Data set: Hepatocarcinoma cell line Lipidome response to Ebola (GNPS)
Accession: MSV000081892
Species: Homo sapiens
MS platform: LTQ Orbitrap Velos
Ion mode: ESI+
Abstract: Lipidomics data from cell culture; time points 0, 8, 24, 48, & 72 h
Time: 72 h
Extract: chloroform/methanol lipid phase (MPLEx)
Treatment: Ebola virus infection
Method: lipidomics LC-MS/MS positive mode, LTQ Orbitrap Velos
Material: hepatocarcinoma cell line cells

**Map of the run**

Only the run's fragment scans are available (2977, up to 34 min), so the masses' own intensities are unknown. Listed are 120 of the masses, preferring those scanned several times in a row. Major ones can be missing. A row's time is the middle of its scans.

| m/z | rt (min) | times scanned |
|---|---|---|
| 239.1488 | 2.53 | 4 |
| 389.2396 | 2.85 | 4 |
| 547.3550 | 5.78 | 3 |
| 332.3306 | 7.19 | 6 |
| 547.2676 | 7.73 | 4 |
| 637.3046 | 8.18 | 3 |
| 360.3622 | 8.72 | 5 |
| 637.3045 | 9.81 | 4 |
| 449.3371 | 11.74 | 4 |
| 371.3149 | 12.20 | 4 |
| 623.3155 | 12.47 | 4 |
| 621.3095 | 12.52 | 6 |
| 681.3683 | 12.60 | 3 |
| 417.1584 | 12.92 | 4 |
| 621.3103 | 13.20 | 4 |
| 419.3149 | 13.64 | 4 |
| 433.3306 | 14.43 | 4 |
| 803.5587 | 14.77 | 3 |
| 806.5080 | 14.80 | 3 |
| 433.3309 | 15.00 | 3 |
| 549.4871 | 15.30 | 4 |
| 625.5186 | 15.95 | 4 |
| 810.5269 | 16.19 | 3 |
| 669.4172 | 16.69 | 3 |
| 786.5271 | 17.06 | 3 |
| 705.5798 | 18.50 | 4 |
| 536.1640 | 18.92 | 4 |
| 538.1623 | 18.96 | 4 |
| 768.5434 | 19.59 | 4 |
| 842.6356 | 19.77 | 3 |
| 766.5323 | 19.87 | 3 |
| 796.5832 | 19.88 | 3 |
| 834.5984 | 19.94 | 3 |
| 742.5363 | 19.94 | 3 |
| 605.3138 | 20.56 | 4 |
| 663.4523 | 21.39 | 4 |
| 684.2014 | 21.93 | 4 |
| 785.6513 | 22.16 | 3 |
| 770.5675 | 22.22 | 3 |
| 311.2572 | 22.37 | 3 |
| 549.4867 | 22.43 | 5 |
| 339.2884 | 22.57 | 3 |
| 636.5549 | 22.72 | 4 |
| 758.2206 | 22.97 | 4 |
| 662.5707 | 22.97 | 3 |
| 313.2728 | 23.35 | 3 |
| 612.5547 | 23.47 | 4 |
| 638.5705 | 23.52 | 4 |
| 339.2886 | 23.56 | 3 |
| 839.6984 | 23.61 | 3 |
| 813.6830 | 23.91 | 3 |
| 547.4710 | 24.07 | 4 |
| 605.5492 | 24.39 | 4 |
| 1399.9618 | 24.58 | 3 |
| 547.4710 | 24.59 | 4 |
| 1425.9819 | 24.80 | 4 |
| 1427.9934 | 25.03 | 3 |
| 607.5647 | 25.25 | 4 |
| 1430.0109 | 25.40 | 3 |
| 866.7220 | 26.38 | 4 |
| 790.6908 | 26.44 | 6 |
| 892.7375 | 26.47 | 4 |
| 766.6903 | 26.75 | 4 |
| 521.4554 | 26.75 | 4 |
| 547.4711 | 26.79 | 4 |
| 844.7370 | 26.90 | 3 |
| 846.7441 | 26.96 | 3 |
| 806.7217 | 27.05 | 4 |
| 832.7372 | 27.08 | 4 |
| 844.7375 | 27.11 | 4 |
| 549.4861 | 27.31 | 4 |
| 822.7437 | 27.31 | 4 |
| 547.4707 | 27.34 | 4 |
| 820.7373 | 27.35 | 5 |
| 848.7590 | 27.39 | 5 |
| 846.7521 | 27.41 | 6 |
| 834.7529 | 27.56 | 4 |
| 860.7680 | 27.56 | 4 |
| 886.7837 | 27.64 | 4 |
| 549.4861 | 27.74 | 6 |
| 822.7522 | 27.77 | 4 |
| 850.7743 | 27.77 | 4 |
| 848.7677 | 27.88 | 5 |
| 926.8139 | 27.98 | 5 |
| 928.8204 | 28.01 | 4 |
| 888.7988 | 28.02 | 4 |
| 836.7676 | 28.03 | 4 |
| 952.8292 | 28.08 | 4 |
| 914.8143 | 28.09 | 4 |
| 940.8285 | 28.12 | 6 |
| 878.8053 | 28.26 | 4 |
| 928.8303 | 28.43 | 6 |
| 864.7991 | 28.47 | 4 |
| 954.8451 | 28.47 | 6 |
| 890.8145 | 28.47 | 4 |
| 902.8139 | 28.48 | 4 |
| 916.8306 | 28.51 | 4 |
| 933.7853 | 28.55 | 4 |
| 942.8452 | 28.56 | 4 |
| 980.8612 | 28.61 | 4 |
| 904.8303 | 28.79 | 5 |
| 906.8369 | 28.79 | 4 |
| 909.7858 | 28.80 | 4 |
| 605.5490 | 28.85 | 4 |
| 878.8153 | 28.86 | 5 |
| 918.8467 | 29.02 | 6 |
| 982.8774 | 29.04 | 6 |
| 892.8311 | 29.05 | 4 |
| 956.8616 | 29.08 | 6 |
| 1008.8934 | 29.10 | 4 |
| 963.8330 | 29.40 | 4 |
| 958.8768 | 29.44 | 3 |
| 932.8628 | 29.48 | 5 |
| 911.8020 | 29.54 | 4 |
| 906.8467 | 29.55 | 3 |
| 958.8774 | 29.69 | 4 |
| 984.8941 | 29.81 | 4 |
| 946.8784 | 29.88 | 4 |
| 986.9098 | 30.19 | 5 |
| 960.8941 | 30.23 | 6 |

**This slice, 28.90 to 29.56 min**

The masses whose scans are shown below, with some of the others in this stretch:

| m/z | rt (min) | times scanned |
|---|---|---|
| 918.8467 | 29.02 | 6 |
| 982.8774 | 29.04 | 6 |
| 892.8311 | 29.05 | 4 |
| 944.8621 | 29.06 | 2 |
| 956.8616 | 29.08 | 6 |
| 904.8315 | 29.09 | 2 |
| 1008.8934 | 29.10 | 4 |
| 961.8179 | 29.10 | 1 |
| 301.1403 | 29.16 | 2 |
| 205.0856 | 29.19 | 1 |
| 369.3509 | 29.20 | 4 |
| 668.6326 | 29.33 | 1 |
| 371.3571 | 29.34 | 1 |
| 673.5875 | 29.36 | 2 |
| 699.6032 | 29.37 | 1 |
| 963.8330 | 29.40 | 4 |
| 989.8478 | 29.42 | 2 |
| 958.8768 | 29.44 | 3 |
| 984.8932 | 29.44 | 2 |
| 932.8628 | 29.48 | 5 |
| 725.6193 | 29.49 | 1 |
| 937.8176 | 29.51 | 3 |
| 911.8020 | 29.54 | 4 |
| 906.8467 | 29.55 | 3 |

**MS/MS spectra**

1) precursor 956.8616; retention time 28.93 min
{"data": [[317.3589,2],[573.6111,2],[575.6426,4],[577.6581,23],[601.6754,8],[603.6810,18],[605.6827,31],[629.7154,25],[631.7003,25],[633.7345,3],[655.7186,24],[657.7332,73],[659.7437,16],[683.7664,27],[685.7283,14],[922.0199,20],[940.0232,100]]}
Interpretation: Ion formula probably C61H114NO6+.

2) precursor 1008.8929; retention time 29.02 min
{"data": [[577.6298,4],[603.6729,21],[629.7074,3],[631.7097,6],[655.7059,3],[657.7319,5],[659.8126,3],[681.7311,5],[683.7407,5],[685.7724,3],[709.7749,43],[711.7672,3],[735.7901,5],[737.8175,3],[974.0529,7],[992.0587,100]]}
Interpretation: Ion formula probably C65H118NO6+. Some main peaks are unassigned, so the spectrum may be mixed.

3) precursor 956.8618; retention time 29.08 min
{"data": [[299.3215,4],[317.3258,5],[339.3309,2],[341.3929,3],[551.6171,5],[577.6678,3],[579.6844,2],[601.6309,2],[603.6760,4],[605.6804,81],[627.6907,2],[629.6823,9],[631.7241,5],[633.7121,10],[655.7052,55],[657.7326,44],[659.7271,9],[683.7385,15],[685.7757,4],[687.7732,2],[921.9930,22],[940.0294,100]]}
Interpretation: Ion formula probably C61H114NO6+.

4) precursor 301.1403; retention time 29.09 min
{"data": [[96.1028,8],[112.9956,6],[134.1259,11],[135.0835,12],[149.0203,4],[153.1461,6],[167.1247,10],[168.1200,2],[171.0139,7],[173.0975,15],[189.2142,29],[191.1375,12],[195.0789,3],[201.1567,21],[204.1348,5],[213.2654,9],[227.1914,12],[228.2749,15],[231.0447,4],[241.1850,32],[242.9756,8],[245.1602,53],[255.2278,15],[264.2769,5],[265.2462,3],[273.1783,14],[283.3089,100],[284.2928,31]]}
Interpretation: Composition C16H22NaO4+; not identified further. Another ion of the same compound would help confirm this. Some main peaks are unassigned, so the spectrum may be mixed.

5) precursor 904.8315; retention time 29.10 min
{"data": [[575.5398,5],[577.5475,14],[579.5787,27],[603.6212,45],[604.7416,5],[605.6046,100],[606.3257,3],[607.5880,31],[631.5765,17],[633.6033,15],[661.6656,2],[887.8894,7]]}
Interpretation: Ion formula probably C57H110NO6+.

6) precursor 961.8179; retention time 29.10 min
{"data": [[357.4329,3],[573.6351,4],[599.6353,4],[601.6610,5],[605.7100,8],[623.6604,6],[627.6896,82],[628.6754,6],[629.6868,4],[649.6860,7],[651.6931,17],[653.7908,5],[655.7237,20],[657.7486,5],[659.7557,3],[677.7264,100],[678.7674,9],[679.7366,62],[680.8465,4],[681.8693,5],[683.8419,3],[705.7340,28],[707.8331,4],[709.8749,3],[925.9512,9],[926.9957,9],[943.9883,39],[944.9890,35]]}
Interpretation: Composition C61H110NaO6+; not identified further. A better scan would help confirm this.

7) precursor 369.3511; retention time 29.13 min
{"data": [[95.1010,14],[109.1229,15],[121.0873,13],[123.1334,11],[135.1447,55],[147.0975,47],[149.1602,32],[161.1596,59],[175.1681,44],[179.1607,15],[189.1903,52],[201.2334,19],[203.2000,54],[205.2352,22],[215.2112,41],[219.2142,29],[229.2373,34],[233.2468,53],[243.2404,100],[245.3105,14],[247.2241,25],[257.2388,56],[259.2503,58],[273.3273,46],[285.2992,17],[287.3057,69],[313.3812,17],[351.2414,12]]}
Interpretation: Ion formula probably C27H45+. A better scan would help confirm this. Some main peaks are unassigned, so the spectrum may be mixed.

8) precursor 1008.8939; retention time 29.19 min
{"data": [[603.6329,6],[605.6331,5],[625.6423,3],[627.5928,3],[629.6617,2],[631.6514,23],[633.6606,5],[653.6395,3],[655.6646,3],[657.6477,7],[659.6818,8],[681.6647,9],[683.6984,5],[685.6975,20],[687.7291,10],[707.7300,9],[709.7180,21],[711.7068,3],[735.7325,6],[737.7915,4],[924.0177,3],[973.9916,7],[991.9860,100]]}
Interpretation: Ion formula probably C65H118NO6+. Some main peaks are unassigned, so the spectrum may be mixed.

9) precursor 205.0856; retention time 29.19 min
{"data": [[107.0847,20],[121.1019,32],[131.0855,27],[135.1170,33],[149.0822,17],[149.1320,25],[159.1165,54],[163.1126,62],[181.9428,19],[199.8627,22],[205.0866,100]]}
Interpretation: Ion formula probably C12H13O3+. A better scan would help confirm this.

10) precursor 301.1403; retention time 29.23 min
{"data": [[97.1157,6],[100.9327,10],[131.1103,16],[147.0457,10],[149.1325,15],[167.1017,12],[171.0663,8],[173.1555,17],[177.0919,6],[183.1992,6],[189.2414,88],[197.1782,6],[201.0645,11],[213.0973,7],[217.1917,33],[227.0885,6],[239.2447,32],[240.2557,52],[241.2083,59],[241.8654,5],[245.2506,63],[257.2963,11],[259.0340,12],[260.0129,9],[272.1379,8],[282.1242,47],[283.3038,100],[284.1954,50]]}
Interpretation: Composition C16H22NaO4+; not identified further. Another ion of the same compound would help confirm this. Some main peaks are unassigned, so the spectrum may be mixed.

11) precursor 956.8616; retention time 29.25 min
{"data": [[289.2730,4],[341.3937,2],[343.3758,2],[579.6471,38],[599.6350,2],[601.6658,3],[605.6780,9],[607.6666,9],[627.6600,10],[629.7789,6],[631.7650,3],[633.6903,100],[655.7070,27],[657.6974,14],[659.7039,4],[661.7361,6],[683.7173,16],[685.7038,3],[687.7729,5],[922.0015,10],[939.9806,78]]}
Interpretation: C61H114NO6+; most likely C61H110O6 as [M+NH4]+. No structure assigned.

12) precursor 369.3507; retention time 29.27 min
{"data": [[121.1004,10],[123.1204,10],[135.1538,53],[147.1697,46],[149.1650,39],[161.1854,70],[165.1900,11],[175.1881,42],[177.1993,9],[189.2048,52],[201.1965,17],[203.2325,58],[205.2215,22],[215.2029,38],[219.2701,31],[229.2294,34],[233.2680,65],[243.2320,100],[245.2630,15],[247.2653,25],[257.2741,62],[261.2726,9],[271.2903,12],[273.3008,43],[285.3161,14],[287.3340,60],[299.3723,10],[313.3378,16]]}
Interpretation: Composition C27H45+; not identified further. A better scan would help confirm this. Some main peaks are unassigned, so the spectrum may be mixed.

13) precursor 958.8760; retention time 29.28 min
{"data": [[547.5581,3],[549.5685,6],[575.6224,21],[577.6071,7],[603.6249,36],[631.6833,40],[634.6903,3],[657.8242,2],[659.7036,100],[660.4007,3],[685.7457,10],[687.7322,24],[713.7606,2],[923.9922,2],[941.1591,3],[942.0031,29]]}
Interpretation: Ion formula probably C61H116NO6+.

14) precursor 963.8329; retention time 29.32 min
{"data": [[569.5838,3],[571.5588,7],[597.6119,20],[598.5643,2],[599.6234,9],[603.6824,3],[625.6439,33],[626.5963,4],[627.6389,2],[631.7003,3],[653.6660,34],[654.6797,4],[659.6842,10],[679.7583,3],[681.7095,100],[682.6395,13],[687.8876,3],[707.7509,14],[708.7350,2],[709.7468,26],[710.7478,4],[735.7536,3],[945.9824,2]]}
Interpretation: Ion formula probably C61H112NaO6+. A better scan would help confirm this.

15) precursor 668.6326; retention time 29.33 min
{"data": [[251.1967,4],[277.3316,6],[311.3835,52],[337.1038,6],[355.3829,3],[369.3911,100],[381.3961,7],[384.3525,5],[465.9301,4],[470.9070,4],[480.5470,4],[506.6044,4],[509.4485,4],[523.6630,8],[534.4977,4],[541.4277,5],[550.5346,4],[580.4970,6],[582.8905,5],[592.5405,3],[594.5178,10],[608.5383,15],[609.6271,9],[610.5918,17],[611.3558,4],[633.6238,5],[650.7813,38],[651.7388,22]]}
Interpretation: Ion formula probably C45H82NO2+. A better scan would help confirm this. Some main peaks are unassigned, so the spectrum may be mixed.

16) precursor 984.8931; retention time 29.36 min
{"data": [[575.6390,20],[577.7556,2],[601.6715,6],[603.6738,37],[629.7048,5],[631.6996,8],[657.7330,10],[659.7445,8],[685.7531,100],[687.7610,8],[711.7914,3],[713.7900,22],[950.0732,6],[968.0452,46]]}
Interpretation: Ion formula probably C63H118NO6+.

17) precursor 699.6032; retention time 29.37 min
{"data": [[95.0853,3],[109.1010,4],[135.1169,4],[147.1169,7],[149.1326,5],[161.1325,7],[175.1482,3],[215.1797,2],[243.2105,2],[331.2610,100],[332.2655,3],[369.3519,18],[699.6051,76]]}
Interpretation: Probably CE 20:2, C47H80O2, as [M+Na]+.
Fragment ions: 699.6051 precursor; 369.3519 C27H45+; 331.2610 C20H36NaO2+; 161.1325 C12H17+; 149.1326 C11H17+; 147.1169 C11H15+; 135.1169 C10H15+

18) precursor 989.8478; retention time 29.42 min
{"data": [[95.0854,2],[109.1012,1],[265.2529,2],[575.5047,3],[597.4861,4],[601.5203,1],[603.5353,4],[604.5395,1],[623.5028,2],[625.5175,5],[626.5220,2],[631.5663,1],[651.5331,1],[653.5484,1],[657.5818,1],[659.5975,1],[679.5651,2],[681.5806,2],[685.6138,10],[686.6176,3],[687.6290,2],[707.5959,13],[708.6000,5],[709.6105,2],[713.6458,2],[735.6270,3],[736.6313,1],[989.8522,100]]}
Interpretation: C63H114NaO6+; most likely C63H114O6 as [M+Na]+. No structure assigned. Class: Glycerolipids.
Fragment ions: 989.8522 precursor; 713.6458 C47H85O4+; 685.6138 C45H81O4+; 631.5663 C41H75O4+; 603.5353 C39H71O4+; 601.5203 C39H69O4+; 575.5047 C37H67O4+; 265.2529 C18H33O+; 109.1012 C8H13+; 95.0854 C7H11+

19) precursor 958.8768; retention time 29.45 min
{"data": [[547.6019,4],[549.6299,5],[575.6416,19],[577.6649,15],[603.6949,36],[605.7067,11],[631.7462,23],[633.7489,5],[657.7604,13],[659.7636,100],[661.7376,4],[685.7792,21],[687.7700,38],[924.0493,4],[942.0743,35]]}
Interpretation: Ion formula probably C61H116NO6+.

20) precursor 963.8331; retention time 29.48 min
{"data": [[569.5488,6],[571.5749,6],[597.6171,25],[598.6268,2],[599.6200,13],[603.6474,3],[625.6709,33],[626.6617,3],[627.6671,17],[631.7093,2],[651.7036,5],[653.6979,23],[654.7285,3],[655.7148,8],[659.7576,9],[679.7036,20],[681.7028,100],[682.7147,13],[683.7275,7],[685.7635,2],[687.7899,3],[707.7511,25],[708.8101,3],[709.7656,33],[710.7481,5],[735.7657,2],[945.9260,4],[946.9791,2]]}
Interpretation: Ion formula probably C61H112NaO6+. A better scan would help confirm this.

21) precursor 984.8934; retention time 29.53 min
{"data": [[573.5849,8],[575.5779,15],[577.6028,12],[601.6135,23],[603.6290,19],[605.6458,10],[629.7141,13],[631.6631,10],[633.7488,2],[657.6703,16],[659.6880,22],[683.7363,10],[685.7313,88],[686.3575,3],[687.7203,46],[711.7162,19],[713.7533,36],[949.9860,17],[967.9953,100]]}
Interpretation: Comes out with scan 18, and together they fit one molecule, C63H114O6, as [M+Na]+ there and [M+NH4]+ here. So this ion is probably C63H118NO6+.

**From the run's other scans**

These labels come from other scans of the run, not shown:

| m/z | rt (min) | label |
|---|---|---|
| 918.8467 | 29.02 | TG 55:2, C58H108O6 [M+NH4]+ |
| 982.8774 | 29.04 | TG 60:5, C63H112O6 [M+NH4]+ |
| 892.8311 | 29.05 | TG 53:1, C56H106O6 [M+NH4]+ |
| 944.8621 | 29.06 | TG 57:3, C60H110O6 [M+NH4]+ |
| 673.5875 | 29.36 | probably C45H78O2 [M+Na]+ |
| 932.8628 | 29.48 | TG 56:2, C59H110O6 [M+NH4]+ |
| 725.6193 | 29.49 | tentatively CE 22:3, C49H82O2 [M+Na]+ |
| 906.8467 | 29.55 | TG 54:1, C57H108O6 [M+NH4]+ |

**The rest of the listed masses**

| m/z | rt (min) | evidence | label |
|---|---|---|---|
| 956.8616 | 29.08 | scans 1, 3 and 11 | probably C61H110O6 [M+NH4]+ |
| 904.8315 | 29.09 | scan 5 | tentatively C57H110NO6+ |
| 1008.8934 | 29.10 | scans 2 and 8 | tentatively C65H118NO6+ (the spectrum may be mixed) |
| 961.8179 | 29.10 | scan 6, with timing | probably [M+Na]+ of the molecule that gives 956.8616 (C61H110O6) |
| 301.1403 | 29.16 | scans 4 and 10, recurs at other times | probably C16H22NaO4+ (the spectrum may be mixed) (perhaps background, or a peak's tail) |
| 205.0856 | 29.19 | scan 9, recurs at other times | tentatively C12H13O3+ (perhaps background, or a peak's tail) |
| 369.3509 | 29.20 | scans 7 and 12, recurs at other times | tentatively C27H45+ (the spectrum may be mixed) (perhaps background, or a peak's tail) |
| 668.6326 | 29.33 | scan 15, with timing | probably [M+NH4]+ of the molecule that gives 673.5875 (C45H78O2) |
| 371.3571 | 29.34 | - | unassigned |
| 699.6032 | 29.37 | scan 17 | likely CE 20:2, C47H80O2 [M+Na]+ |
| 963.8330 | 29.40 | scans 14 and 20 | tentatively C61H112NaO6+ |
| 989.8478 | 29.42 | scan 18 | probably C63H114O6 [M+Na]+ |
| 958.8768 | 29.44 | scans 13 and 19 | tentatively C61H116NO6+ |
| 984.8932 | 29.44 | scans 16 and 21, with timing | probably [M+NH4]+ of the molecule that gives 989.8478 (C63H114O6) |
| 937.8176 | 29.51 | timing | probably [M+Na]+ of the molecule that gives 932.8628 (TG 56:2) |
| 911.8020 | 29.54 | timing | probably [M+Na]+ of the molecule that gives 906.8467 (TG 54:1) |

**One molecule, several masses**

- At 29.08 min, 2 masses probably come from one molecule, C61H110O6: 956.8616 [M+NH4]+ and 961.8179 [M+Na]+.
- At 29.36 min, 2 masses probably come from one molecule, C45H78O2: 673.5875 [M+Na]+ and 668.6326 [M+NH4]+.
- At 29.42 min, 2 masses probably come from one molecule, C63H114O6: 989.8478 [M+Na]+ and 984.8932 [M+NH4]+.
- At 29.48 min, 2 masses probably come from one molecule, TG 56:2 (C59H110O6): 932.8628 [M+NH4]+ and 937.8176 [M+Na]+.
- At 29.55 min, 2 masses probably come from one molecule, TG 54:1 (C57H108O6): 906.8467 [M+NH4]+ and 911.8020 [M+Na]+.